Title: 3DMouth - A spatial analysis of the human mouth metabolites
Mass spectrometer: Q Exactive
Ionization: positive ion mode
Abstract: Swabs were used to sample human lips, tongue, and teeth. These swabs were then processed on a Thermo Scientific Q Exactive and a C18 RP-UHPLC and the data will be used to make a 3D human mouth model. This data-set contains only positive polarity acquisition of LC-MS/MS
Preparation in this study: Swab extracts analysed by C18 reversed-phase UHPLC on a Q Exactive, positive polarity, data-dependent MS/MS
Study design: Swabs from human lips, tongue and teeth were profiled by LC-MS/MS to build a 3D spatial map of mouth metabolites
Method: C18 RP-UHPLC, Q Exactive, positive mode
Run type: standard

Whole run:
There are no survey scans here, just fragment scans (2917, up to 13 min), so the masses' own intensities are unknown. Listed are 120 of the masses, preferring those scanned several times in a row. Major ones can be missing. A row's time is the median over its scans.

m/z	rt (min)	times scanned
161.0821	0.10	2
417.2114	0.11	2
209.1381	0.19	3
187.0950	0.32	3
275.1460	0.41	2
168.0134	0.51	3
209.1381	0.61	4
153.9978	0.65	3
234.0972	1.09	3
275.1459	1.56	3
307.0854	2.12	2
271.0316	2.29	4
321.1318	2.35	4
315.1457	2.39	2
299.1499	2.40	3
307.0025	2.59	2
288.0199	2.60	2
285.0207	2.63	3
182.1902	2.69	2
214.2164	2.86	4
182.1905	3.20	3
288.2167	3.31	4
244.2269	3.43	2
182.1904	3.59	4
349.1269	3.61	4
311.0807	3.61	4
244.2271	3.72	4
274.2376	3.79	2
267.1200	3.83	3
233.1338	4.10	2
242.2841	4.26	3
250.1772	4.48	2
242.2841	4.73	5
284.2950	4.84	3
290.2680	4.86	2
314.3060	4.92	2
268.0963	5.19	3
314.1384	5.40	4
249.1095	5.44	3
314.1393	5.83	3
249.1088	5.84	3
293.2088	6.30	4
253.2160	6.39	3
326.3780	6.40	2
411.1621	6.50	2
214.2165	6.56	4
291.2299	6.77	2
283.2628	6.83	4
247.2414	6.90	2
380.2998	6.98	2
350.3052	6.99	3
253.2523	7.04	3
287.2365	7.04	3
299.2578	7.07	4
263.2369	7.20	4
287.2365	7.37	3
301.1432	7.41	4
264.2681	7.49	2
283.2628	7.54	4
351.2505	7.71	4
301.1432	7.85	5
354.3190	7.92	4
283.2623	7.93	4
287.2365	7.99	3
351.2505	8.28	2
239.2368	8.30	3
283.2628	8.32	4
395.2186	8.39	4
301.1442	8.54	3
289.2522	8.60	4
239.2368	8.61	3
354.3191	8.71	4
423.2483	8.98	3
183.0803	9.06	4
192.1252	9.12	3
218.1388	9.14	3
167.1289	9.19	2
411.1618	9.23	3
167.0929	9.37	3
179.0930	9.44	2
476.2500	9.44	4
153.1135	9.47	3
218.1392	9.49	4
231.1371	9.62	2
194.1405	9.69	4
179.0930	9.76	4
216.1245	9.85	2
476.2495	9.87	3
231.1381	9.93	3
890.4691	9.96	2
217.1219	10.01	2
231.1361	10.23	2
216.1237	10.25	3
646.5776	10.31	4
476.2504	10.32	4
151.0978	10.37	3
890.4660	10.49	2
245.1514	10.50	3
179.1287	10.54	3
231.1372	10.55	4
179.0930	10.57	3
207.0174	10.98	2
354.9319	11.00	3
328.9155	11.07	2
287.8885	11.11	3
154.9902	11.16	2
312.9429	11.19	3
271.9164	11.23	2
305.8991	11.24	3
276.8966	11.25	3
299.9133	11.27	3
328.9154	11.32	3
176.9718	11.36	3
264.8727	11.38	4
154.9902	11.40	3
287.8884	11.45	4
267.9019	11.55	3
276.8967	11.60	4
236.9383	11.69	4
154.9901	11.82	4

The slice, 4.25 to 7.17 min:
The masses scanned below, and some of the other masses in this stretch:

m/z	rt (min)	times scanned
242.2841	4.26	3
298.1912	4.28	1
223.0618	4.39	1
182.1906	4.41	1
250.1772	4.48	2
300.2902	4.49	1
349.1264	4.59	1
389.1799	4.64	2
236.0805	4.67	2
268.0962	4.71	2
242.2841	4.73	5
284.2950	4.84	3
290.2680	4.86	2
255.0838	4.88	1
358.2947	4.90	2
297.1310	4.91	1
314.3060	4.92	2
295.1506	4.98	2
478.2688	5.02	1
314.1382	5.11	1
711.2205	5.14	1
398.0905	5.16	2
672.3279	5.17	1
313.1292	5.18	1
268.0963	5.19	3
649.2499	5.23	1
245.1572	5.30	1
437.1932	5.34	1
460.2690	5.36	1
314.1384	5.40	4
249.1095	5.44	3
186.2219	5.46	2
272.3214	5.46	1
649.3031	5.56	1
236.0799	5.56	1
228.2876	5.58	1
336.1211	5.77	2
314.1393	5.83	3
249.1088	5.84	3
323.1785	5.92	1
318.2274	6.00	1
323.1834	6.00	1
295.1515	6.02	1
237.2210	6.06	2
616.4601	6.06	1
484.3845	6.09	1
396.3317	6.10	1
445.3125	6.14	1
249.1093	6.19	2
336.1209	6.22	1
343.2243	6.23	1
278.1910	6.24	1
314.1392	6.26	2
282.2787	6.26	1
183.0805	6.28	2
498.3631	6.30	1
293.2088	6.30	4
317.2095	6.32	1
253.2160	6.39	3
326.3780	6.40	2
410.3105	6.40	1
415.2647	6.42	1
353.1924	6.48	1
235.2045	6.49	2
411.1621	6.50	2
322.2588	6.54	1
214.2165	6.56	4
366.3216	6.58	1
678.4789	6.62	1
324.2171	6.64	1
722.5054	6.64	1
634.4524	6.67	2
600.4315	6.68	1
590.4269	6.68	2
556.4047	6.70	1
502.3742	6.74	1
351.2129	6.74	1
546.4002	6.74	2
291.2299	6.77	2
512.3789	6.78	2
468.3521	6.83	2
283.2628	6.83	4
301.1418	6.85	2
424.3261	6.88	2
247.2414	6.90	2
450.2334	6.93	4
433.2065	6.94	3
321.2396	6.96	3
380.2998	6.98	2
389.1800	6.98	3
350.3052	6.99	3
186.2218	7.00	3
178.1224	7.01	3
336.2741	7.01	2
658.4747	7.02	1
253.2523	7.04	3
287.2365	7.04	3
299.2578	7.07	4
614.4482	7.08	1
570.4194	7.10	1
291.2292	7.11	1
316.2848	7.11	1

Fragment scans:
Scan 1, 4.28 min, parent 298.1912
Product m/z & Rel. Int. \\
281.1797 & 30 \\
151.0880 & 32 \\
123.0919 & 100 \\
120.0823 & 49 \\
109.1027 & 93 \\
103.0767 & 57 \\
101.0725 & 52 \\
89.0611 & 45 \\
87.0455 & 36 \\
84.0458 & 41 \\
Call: Small ions: 123.0919 C7H11N2+, 120.0823 C8H10N+, 109.1027 C8H13+, 103.0767 C5H11O2+, 89.0611 C4H9O2+, 87.0455 C4H7O2+, 84.0458 C4H6NO+. Possible markers: 120.0823 (phenylalanine immonium), 89.0611 (polyethylene glycol unit), 84.0458 (glutamate or glutamine fragment).

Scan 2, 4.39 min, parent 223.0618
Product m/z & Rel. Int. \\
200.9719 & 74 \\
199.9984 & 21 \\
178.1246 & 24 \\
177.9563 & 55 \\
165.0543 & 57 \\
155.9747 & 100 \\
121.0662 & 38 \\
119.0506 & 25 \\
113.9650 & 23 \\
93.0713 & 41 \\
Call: Tentative composition C11H11O5+. The call may need more than this one scan. Much of the strong signal is not assigned to this ion.

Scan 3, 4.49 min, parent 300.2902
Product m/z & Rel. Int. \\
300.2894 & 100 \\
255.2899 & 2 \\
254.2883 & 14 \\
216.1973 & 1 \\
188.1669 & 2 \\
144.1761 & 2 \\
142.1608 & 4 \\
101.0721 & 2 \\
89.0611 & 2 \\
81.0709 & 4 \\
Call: C18H38NO2+; most likely C18H37NO2 as [M+H]+. No structure assigned.

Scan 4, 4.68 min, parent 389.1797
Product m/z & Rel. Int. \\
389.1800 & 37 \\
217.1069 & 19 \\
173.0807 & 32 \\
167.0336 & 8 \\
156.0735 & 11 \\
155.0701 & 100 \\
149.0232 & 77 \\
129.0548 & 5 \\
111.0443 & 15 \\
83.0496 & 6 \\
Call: Tentatively 1,4,7,14,17-pentaoxacyclotricosane-8,13,18,23-tetrone, O=C1CCCCC(=O)OCCOC(=O)CCCCC(=O)OCCOCCO1 (C18H28O9, [M+H]+).
Assigned peaks:
  83.0496 C5H7O+
  111.0443 C6H7O2+
  129.0548 C6H9O3+
  149.0232 C8H5O3+
  155.0701 C8H11O3+
  167.0336 C8H7O4+
  173.0807 C8H13O4+
  217.1069 C10H17O5+
  389.1800 C18H29O9+ precursor
Ranked candidates for C18H28O9 [M+H]+:
  65% 1,4,7,14,17-pentaoxacyclotricosane-8,13,18,23-tetrone, O=C1CCCCC(=O)OCCOC(=O)CCCCC(=O)OCCOCCO1
  35% something else

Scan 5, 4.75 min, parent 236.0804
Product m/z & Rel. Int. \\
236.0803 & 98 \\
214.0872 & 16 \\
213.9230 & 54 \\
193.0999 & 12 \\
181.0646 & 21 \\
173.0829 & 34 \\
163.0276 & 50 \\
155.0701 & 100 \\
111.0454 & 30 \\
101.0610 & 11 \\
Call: Small ions: 111.0454 C6H7O2+, 101.0610 C5H9O2+.

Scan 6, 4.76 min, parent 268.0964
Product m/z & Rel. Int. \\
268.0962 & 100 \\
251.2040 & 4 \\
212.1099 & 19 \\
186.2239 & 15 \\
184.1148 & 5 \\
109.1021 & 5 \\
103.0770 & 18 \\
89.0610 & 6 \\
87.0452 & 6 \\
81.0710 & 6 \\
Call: The ion is C16H14NO3+. This scan alone may not settle the call.

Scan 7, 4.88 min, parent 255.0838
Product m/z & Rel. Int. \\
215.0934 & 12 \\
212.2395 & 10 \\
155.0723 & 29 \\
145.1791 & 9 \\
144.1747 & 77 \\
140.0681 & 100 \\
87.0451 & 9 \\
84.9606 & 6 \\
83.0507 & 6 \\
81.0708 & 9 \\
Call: Small ions: 87.0451 C4H7O2+, 81.0708 C6H9+.

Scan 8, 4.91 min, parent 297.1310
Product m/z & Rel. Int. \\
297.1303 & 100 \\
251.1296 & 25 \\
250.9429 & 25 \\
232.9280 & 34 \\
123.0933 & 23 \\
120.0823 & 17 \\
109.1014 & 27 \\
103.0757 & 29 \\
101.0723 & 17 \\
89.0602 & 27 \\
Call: Small ions: 109.1014 C8H13+, 101.0723 C4H9N2O+, 89.0602 C4H9O2+. Possible markers: 89.0602 (polyethylene glycol unit).

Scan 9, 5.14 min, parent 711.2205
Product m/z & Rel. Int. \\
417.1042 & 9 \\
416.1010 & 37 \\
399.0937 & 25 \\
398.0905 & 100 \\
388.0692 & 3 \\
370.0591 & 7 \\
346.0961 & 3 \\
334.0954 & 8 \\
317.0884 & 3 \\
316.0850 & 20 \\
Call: Formula candidates: C26H39N4O19+, score 0.10.

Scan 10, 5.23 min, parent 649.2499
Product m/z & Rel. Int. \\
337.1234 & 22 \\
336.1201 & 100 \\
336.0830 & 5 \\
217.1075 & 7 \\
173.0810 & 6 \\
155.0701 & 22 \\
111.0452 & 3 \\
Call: Formula candidates: C32H41O14+, score 0.59. If right, neutral C32H40O14, [M+H]+. If C32H41O14+: assigned ions: 217.1075 C10H17O5+, 173.0810 C8H13O4+, 155.0701 C8H11O3+.

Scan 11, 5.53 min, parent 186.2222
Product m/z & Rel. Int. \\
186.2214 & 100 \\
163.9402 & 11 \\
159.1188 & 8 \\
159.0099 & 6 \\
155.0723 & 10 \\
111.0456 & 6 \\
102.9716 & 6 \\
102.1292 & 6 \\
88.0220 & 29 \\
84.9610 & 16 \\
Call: Tentative composition C12H28N+. Possibly formed in the source.

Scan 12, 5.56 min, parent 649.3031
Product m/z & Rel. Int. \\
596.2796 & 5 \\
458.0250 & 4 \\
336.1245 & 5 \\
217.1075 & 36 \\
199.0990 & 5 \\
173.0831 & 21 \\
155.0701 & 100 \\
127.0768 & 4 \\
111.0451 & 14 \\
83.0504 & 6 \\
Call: Tentative composition C30H49O15+.
Assigned peaks:
  83.0504 C5H7O+
  111.0451 C6H7O2+
  127.0768 C7H11O2+
  155.0701 C8H11O3+
  217.1075 C10H17O5+
Ranked candidates for C30H48O15 [M+H]+:
  22% O=C1CCCCC(=O)OCCOCCOC(=O)CCCCC(=O)OCCOCCOC(=O)CCCCC(=O)OCCOCCO1 (in silico)
  78% something else

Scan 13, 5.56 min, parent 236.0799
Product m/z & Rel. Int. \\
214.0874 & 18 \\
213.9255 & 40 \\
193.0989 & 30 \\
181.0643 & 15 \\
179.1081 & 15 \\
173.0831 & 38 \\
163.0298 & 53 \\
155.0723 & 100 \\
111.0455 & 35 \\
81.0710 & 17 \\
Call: Small ions: 111.0455 C6H7O2+, 81.0710 C6H9+.

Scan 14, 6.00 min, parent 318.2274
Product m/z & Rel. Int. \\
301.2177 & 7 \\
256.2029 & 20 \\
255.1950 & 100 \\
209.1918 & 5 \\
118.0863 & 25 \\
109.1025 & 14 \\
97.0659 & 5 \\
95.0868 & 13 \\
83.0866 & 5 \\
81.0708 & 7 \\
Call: Formula candidates: C16H32NO5+, score 0.83. If C16H32NO5+: assigned product ions: 255.1950 C15H27O3+, 209.1918 C14H25O+, 118.0863 C5H12NO2+, 109.1025 C8H13+, 97.0659 C6H9O+, 95.0868 C7H11+, 83.0866 C6H11+, 81.0708 C6H9+.

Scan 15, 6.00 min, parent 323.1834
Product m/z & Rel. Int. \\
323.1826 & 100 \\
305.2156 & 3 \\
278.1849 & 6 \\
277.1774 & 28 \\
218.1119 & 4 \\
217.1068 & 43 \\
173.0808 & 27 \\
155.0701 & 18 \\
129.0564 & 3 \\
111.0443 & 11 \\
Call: Tentative composition C16H28NaO5+.
Assigned peaks:
  111.0443 C6H7O2+
  155.0701 C8H11O3+
  173.0808 C8H13O4+
  277.1774 C15H26NaO3+ loss of CH2O2
  323.1826 C16H28NaO5+ precursor

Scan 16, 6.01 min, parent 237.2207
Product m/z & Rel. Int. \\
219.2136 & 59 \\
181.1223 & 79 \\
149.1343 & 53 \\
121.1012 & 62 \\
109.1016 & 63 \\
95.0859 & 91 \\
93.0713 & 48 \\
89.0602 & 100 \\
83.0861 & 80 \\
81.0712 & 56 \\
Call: Small ions: 121.1012 C9H13+, 109.1016 C8H13+, 95.0859 C7H11+, 93.0713 C7H9+, 83.0861 C6H11+, 81.0712 C6H9+.

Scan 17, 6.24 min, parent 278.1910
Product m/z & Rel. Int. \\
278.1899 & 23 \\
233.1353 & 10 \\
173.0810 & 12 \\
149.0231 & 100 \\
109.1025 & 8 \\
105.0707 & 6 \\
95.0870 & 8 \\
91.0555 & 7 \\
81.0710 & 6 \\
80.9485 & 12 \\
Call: The ion is C20H24N+. Much of the strong signal is not assigned to this ion.

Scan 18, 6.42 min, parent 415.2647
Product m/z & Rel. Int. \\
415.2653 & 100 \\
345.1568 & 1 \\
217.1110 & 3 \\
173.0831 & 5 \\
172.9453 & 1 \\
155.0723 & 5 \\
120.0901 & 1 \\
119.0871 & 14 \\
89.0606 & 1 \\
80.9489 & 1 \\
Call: Small ions: 119.0871 C9H11+, 89.0606 C4H9O2+.

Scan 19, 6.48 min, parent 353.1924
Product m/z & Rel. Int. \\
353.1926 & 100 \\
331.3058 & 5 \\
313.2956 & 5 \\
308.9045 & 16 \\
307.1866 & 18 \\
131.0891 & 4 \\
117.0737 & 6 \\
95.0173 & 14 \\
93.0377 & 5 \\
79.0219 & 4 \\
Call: Neutral losses: CH2O2 to 307.1866.

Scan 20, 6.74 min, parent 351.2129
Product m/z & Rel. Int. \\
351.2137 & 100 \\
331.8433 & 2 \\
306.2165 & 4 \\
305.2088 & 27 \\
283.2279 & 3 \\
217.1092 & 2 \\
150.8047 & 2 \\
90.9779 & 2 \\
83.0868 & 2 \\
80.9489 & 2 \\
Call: Formula candidates: C15H31N2O7+, score 0.42. Neutral losses: CH2O2 to 305.2088. Small ions: 83.0868 C6H11+.

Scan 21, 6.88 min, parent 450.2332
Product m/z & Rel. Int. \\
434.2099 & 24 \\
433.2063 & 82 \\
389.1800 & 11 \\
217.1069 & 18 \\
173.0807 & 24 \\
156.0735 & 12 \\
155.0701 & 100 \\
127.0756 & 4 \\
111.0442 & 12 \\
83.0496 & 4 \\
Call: Likely 1,4,7,14,17,20-hexaoxacyclohexacosane-8,13,21,26-tetrone, O=C1CCCCC(=O)OCCOCCOC(=O)CCCCC(=O)OCCOCCO1 (C20H32O10, [M+NH4]+). Likely class: Carboxylic acids and derivatives.
Assigned peaks:
  83.0496 C5H7O+
  111.0442 C6H7O2+
  127.0756 C7H11O2+
  155.0701 C8H11O3+
  173.0807 C8H13O4+
  217.1069 C10H17O5+
  389.1800 C18H29O9+ loss of C2H7NO
  433.2063 C20H33O10+ loss of NH3
Ranked candidates for C20H32O10 [M+NH4]+:
  74% 1,4,7,14,17,20-hexaoxacyclohexacosane-8,13,21,26-tetrone, O=C1CCCCC(=O)OCCOCCOC(=O)CCCCC(=O)OCCOCCO1
  26% something else

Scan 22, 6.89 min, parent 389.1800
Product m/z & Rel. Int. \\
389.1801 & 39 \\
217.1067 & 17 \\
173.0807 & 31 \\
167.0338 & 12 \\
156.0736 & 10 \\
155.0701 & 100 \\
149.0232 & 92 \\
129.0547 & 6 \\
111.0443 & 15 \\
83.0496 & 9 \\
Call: Tentatively 1,4,7,14,17-pentaoxacyclotricosane-8,13,18,23-tetrone, O=C1CCCCC(=O)OCCOC(=O)CCCCC(=O)OCCOCCO1 (C18H28O9, [M+H]+).
Assigned peaks:
  83.0496 C5H7O+
  111.0443 C6H7O2+
  129.0547 C6H9O3+
  149.0232 C8H5O3+
  155.0701 C8H11O3+
  167.0338 C8H7O4+
  173.0807 C8H13O4+
  217.1067 C10H17O5+
  389.1801 C18H29O9+ precursor
Ranked candidates for C18H28O9 [M+H]+:
  65% 1,4,7,14,17-pentaoxacyclotricosane-8,13,18,23-tetrone, O=C1CCCCC(=O)OCCOC(=O)CCCCC(=O)OCCOCCO1
  35% something else

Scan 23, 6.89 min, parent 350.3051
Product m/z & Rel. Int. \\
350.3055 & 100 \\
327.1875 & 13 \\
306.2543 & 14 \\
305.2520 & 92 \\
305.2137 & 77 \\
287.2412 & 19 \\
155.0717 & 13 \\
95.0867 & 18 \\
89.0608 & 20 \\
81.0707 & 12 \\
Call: Tentative composition C22H40NO2+. This scan alone may not settle the call.

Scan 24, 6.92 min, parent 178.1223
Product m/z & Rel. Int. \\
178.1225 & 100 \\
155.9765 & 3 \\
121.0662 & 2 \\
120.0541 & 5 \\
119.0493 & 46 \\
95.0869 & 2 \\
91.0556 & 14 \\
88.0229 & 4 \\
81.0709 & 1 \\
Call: The ion is C11H16NO+. This scan alone may not settle the call.
Assigned peaks:
  91.0556 C7H7+ loss of C4H9NO
  95.0869 C7H11+ loss of C4H5NO
  119.0493 C8H7O+ loss of C3H9N
  121.0662 C8H9O+ loss of C3H7N
  178.1225 C11H16NO+ precursor

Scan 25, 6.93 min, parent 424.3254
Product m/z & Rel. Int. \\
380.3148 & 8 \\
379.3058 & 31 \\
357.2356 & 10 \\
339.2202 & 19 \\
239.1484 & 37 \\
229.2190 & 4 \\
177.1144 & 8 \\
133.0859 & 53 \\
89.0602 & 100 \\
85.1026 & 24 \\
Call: Tentative composition C21H46NO7+.
Assigned peaks:
  85.1026 C6H13+
  89.0602 C4H9O2+
  133.0859 C6H13O3+
  239.1484 C10H23O6+
  379.3058 C20H43O6+ loss of CH3NO
Ranked candidates for C21H42O7 [M+NH4]+:
  13% CCCCCCCCCCOCCOCCOCCOCCOCCOC=O (in silico)
  87% something else

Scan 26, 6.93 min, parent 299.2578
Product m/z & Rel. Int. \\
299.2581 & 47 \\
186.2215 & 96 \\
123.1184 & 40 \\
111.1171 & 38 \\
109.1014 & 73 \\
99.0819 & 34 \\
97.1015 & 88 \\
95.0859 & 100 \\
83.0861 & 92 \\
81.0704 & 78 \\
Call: C18H35O3+; most likely C18H34O3 as [M+H]+. No structure assigned.
Assigned peaks:
  81.0704 C6H9+
  83.0861 C6H11+
  95.0859 C7H11+
  97.1015 C7H13+
  99.0819 C6H11O+
  109.1014 C8H13+
  111.1171 C8H15+
  299.2581 C18H35O3+ precursor
Ranked candidates for C18H34O3 [M+H]+:
  10% FA 18:1+1O, CCCCCCCCC1OC1CCCCCCCC(=O)O
  90% something else

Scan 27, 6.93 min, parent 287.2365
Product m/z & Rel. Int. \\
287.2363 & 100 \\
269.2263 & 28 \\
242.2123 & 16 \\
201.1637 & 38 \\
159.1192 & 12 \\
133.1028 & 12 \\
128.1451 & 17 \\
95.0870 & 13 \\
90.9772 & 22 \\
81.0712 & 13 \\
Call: The ion is C20H31O+. This scan alone may not settle the call.

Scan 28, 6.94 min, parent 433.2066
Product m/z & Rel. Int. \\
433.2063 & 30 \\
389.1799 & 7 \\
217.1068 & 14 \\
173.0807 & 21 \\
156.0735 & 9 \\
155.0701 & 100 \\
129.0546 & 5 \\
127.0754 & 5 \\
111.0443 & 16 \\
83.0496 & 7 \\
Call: Tentatively 1,4,7,14,17,20-hexaoxacyclohexacosane-8,13,21,26-tetrone, O=C1CCCCC(=O)OCCOCCOC(=O)CCCCC(=O)OCCOCCO1 (C20H32O10, [M+H]+). Likely class: Carboxylic acids and derivatives.
Assigned peaks:
  83.0496 C5H7O+
  111.0443 C6H7O2+
  127.0754 C7H11O2+
  129.0546 C6H9O3+
  155.0701 C8H11O3+
  173.0807 C8H13O4+
  217.1068 C10H17O5+
  389.1799 C18H29O9+ loss of C2H4O
  433.2063 C20H33O10+ precursor
Ranked candidates for C20H32O10 [M+H]+:
  67% 1,4,7,14,17,20-hexaoxacyclohexacosane-8,13,21,26-tetrone, O=C1CCCCC(=O)OCCOCCOC(=O)CCCCC(=O)OCCOCCO1
  33% something else

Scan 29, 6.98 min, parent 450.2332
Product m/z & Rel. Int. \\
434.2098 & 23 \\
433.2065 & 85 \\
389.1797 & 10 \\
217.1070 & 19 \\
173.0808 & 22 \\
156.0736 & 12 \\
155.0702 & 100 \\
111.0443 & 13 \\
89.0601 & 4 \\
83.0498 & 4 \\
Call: Likely 1,4,7,14,17,20-hexaoxacyclohexacosane-8,13,21,26-tetrone, O=C1CCCCC(=O)OCCOCCOC(=O)CCCCC(=O)OCCOCCO1 (C20H32O10, [M+NH4]+). Likely class: Carboxylic acids and derivatives.
Assigned peaks:
  83.0498 C5H7O+
  111.0443 C6H7O2+
  155.0702 C8H11O3+
  173.0808 C8H13O4+
  217.1070 C10H17O5+
  389.1797 C18H29O9+ loss of C2H7NO
  433.2065 C20H33O10+ loss of NH3
Ranked candidates for C20H32O10 [M+NH4]+:
  74% 1,4,7,14,17,20-hexaoxacyclohexacosane-8,13,21,26-tetrone, O=C1CCCCC(=O)OCCOCCOC(=O)CCCCC(=O)OCCOCCO1
  26% something else

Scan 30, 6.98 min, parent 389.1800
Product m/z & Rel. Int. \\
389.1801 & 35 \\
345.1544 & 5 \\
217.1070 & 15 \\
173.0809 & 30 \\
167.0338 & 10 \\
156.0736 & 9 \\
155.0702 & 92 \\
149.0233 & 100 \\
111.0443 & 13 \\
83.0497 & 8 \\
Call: Tentatively 1,4,7,14,17-pentaoxacyclotricosane-8,13,18,23-tetrone, O=C1CCCCC(=O)OCCOC(=O)CCCCC(=O)OCCOCCO1 (C18H28O9, [M+H]+).
Assigned peaks:
  83.0497 C5H7O+
  111.0443 C6H7O2+
  149.0233 C8H5O3+
  155.0702 C8H11O3+
  167.0338 C8H7O4+
  173.0809 C8H13O4+
  217.1070 C10H17O5+
  345.1544 C16H25O8+ loss of C2H4O
  389.1801 C18H29O9+ precursor
Ranked candidates for C18H28O9 [M+H]+:
  65% 1,4,7,14,17-pentaoxacyclotricosane-8,13,18,23-tetrone, O=C1CCCCC(=O)OCCOC(=O)CCCCC(=O)OCCOCCO1
  35% something else

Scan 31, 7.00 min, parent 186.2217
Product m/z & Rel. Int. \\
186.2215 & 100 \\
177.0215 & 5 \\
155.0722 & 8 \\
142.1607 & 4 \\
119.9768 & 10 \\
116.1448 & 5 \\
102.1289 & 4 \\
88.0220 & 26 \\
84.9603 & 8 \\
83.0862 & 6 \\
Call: Tentative composition C12H28N+. This scan alone may not settle the call.

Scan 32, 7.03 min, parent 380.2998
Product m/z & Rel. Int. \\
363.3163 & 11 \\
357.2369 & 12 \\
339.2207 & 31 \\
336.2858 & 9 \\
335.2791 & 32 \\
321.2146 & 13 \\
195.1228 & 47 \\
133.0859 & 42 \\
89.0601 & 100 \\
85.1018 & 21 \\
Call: C19H42NO6+; most likely C19H38O6 as [M+NH4]+. No structure assigned. Likely class: Carboxylic acids and derivatives. This scan alone may not settle the call.
Assigned peaks:
  85.1018 C6H13+
  89.0601 C4H9O2+
  133.0859 C6H13O3+
  195.1228 C8H19O5+
  335.2791 C18H39O5+ loss of CH3NO
Ranked candidates for C19H38O6 [M+NH4]+:
  15% CCCCCCCCCCOCCOCCOCCOCCOC=O (in silico)
  85% something else

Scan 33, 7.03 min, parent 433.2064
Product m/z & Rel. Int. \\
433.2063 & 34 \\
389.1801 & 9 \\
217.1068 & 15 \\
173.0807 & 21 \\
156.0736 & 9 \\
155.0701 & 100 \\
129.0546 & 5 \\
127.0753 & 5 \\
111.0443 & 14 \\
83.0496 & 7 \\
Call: Tentatively 1,4,7,14,17,20-hexaoxacyclohexacosane-8,13,21,26-tetrone, O=C1CCCCC(=O)OCCOCCOC(=O)CCCCC(=O)OCCOCCO1 (C20H32O10, [M+H]+). Likely class: Carboxylic acids and derivatives.
Assigned peaks:
  83.0496 C5H7O+
  111.0443 C6H7O2+
  127.0753 C7H11O2+
  129.0546 C6H9O3+
  155.0701 C8H11O3+
  173.0807 C8H13O4+
  217.1068 C10H17O5+
  389.1801 C18H29O9+ loss of C2H4O
  433.2063 C20H33O10+ precursor
Ranked candidates for C20H32O10 [M+H]+:
  67% 1,4,7,14,17,20-hexaoxacyclohexacosane-8,13,21,26-tetrone, O=C1CCCCC(=O)OCCOCCOC(=O)CCCCC(=O)OCCOCCO1
  33% something else

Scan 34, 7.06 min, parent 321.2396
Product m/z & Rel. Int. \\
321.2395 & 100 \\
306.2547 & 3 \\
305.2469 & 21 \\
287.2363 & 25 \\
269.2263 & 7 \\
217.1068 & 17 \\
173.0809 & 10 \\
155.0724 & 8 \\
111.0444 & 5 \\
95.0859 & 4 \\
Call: Tentative composition C18H34NaO3+. This scan alone may not settle the call.

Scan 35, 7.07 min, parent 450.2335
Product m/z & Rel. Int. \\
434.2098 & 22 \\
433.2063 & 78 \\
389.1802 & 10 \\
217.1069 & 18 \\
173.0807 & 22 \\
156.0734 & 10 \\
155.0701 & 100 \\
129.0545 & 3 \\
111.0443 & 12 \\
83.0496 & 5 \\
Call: Likely 1,4,7,14,17,20-hexaoxacyclohexacosane-8,13,21,26-tetrone, O=C1CCCCC(=O)OCCOCCOC(=O)CCCCC(=O)OCCOCCO1 (C20H32O10, [M+NH4]+). Likely class: Carboxylic acids and derivatives.
Assigned peaks:
  83.0496 C5H7O+
  111.0443 C6H7O2+
  155.0701 C8H11O3+
  173.0807 C8H13O4+
  217.1069 C10H17O5+
  389.1802 C18H29O9+ loss of C2H7NO
  433.2063 C20H33O10+ loss of NH3
Ranked candidates for C20H32O10 [M+NH4]+:
  74% 1,4,7,14,17,20-hexaoxacyclohexacosane-8,13,21,26-tetrone, O=C1CCCCC(=O)OCCOCCOC(=O)CCCCC(=O)OCCOCCO1
  26% something else

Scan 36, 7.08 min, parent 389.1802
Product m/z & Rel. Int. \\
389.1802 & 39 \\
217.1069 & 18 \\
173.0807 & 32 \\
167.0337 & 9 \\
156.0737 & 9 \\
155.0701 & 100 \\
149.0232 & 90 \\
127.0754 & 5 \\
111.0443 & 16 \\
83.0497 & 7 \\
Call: Tentatively 1,4,7,14,17-pentaoxacyclotricosane-8,13,18,23-tetrone, O=C1CCCCC(=O)OCCOC(=O)CCCCC(=O)OCCOCCO1 (C18H28O9, [M+H]+).
Assigned peaks:
  83.0497 C5H7O+
  111.0443 C6H7O2+
  127.0754 C7H11O2+
  149.0232 C8H5O3+
  155.0701 C8H11O3+
  167.0337 C8H7O4+
  173.0807 C8H13O4+
  217.1069 C10H17O5+
  389.1802 C18H29O9+ precursor
Ranked candidates for C18H28O9 [M+H]+:
  65% 1,4,7,14,17-pentaoxacyclotricosane-8,13,18,23-tetrone, O=C1CCCCC(=O)OCCOC(=O)CCCCC(=O)OCCOCCO1
  35% something else

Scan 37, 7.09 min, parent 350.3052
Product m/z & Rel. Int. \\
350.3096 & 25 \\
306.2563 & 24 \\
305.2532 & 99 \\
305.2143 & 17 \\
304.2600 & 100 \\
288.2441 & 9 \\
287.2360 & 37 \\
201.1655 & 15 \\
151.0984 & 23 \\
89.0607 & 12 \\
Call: Tentative composition C22H40NO2+. This scan alone may not settle the call.

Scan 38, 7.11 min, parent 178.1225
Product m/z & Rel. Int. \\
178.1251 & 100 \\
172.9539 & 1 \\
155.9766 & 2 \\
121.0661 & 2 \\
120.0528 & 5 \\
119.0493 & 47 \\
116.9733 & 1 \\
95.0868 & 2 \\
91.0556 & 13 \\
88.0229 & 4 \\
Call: Formula candidates: C11H16NO+, score 0.78. If right, neutral C11H15NO, [M+H]+. If C11H16NO+: assigned ions: 119.0493 C8H7O+, 95.0868 C7H11+, 91.0556 C7H7+. Neutral losses: C3H9N to 119.0493.

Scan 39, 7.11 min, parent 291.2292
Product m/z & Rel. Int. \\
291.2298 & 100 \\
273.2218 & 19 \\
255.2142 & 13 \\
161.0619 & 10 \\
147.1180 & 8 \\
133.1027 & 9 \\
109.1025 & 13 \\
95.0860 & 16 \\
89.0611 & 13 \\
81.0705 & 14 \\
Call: Small ions: 109.1025 C8H13+, 95.0860 C7H11+, 89.0611 C4H9O2+, 81.0705 C6H9+. Possible markers: 89.0611 (polyethylene glycol unit).

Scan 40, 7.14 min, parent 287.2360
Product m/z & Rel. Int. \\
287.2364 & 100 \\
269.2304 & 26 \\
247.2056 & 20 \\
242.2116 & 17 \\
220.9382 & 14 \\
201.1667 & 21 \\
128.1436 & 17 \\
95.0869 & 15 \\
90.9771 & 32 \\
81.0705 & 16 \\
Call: The ion is C20H31O+.

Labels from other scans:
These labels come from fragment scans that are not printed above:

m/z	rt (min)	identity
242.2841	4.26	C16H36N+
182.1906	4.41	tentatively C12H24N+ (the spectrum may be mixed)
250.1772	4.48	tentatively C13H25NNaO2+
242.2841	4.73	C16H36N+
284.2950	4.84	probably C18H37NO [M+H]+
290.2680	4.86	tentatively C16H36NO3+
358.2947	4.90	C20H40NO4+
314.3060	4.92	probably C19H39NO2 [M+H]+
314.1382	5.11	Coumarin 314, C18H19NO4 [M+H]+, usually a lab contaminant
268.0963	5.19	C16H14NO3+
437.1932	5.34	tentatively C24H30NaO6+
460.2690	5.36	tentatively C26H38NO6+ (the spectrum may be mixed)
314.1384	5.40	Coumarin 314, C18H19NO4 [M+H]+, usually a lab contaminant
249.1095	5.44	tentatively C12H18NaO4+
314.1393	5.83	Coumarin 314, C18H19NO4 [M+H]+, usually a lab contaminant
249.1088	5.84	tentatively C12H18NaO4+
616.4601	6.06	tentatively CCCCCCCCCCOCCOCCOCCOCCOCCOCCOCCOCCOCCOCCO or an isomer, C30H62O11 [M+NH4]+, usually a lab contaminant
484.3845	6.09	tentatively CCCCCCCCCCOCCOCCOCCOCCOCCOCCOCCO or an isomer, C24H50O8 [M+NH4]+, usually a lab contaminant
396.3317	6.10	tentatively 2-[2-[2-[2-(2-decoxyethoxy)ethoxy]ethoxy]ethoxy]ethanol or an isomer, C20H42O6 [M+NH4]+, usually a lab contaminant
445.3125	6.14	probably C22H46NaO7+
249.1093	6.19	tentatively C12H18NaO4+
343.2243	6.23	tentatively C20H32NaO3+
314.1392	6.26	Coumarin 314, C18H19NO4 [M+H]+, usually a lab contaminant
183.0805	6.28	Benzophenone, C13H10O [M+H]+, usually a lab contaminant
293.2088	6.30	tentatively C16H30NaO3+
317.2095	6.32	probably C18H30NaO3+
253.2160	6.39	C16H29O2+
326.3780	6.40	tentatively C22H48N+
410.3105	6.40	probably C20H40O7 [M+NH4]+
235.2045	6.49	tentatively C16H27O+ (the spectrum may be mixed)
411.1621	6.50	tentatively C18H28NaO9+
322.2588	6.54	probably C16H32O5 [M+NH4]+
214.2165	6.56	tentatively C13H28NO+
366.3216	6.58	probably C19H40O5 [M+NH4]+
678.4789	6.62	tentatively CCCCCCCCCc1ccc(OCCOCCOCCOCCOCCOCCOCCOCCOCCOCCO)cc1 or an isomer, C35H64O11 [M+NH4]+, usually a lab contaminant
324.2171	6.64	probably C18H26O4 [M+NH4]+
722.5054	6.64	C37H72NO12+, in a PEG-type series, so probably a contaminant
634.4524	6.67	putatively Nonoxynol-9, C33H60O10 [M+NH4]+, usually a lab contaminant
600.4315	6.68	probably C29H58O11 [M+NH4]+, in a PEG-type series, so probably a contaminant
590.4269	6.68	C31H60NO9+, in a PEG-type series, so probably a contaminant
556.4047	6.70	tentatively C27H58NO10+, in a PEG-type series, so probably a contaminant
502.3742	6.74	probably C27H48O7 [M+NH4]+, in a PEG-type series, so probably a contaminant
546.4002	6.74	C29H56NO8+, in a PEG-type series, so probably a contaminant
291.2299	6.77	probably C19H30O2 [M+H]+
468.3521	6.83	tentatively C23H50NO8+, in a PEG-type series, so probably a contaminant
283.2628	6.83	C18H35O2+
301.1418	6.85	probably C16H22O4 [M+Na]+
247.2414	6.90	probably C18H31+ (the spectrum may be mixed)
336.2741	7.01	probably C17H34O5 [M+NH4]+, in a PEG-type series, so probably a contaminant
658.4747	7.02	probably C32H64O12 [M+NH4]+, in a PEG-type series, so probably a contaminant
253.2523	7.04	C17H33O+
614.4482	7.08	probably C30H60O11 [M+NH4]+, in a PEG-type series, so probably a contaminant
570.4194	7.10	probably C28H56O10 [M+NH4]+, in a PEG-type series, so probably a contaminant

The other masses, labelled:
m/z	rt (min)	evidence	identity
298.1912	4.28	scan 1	unlabelled
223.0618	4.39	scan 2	tentatively C11H11O5+ (the spectrum may be mixed)
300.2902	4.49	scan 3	probably C18H37NO2 [M+H]+
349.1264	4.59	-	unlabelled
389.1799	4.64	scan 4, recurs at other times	tentatively 1,4,7,14,17-pentaoxacyclotricosane-8,13,18,23-tetrone, C18H28O9 [M+H]+, usually a lab contaminant (perhaps background, or a peak's tail)
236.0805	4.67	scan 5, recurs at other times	unlabelled (perhaps background, or a peak's tail)
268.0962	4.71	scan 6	probably C16H14NO3+
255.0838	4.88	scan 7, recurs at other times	unlabelled (perhaps background, or a peak's tail)
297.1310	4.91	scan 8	unlabelled
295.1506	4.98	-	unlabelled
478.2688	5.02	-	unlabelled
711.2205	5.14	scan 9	unlabelled
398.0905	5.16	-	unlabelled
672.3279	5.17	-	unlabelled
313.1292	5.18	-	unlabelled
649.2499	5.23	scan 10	unlabelled
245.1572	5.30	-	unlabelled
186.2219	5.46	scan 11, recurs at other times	tentatively C12H28N+ (perhaps background, or a peak's tail)
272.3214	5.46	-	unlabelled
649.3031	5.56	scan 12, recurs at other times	tentatively C30H49O15+ (perhaps background, or a peak's tail)
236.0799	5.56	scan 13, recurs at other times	unlabelled (perhaps background, or a peak's tail)
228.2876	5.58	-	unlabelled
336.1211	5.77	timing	probably [M+Na]+ of the molecule that gives 314.1393 (Coumarin 314), usually a lab contaminant
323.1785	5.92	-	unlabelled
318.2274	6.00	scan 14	unlabelled
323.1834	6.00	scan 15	tentatively C16H28NaO5+
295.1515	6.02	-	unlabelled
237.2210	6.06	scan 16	unlabelled
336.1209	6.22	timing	probably [M+Na]+ of the molecule that gives 314.1392 (Coumarin 314), usually a lab contaminant
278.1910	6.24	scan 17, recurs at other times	probably C20H24N+ (the spectrum may be mixed) (perhaps background, or a peak's tail)
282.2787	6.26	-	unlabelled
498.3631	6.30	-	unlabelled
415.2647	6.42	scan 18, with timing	probably [M+Na]+ of the molecule that gives 410.3105 (C20H40O7)
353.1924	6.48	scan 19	unlabelled
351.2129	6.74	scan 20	unlabelled
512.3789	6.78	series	probably a PEG-type polymer or detergent, in a series with steps of C2H4O
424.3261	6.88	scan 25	tentatively C21H46NO7+, in a PEG-type series, so probably a contaminant
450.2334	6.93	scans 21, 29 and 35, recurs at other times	likely 1,4,7,14,17,20-hexaoxacyclohexacosane-8,13,21,26-tetrone, C20H32O10 [M+NH4]+, usually a lab contaminant (perhaps background, or a peak's tail)
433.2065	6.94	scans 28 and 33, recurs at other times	tentatively 1,4,7,14,17,20-hexaoxacyclohexacosane-8,13,21,26-tetrone, C20H32O10 [M+H]+, usually a lab contaminant (perhaps background, or a peak's tail)
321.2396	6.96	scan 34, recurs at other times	tentatively C18H34NaO3+ (perhaps background, or a peak's tail)
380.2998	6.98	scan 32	probably C19H38O6 [M+NH4]+, in a PEG-type series, so probably a contaminant
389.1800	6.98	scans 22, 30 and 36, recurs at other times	tentatively 1,4,7,14,17-pentaoxacyclotricosane-8,13,18,23-tetrone, C18H28O9 [M+H]+, usually a lab contaminant (perhaps background, or a peak's tail)
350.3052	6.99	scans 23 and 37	tentatively C22H40NO2+
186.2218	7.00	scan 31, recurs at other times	tentatively C12H28N+ (perhaps background, or a peak's tail)
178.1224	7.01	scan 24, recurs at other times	probably C11H16NO+ (perhaps background, or a peak's tail)
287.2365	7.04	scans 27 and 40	probably C20H31O+
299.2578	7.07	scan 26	probably C18H34O3 [M+H]+
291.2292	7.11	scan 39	unlabelled
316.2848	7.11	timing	probably [M+NH4]+ of the molecule that gives 299.2578 (C18H34O3)

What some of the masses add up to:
- At 5.83 min, 2 masses probably come from one molecule, Coumarin 314 (C18H19NO4), usually a lab contaminant: 314.1393 [M+H]+ and 336.1211 [M+Na]+.
- At 6.26 min, 2 masses probably come from one molecule, Coumarin 314 (C18H19NO4), usually a lab contaminant: 314.1392 [M+H]+ and 336.1209 [M+Na]+.
- At 6.40 min, 2 masses probably come from one molecule, C20H40O7: 410.3105 [M+NH4]+ and 415.2647 [M+Na]+.
- At 7.07 min, 2 masses probably come from one molecule, C18H34O3: 299.2578 [M+H]+ and 316.2848 [M+NH4]+.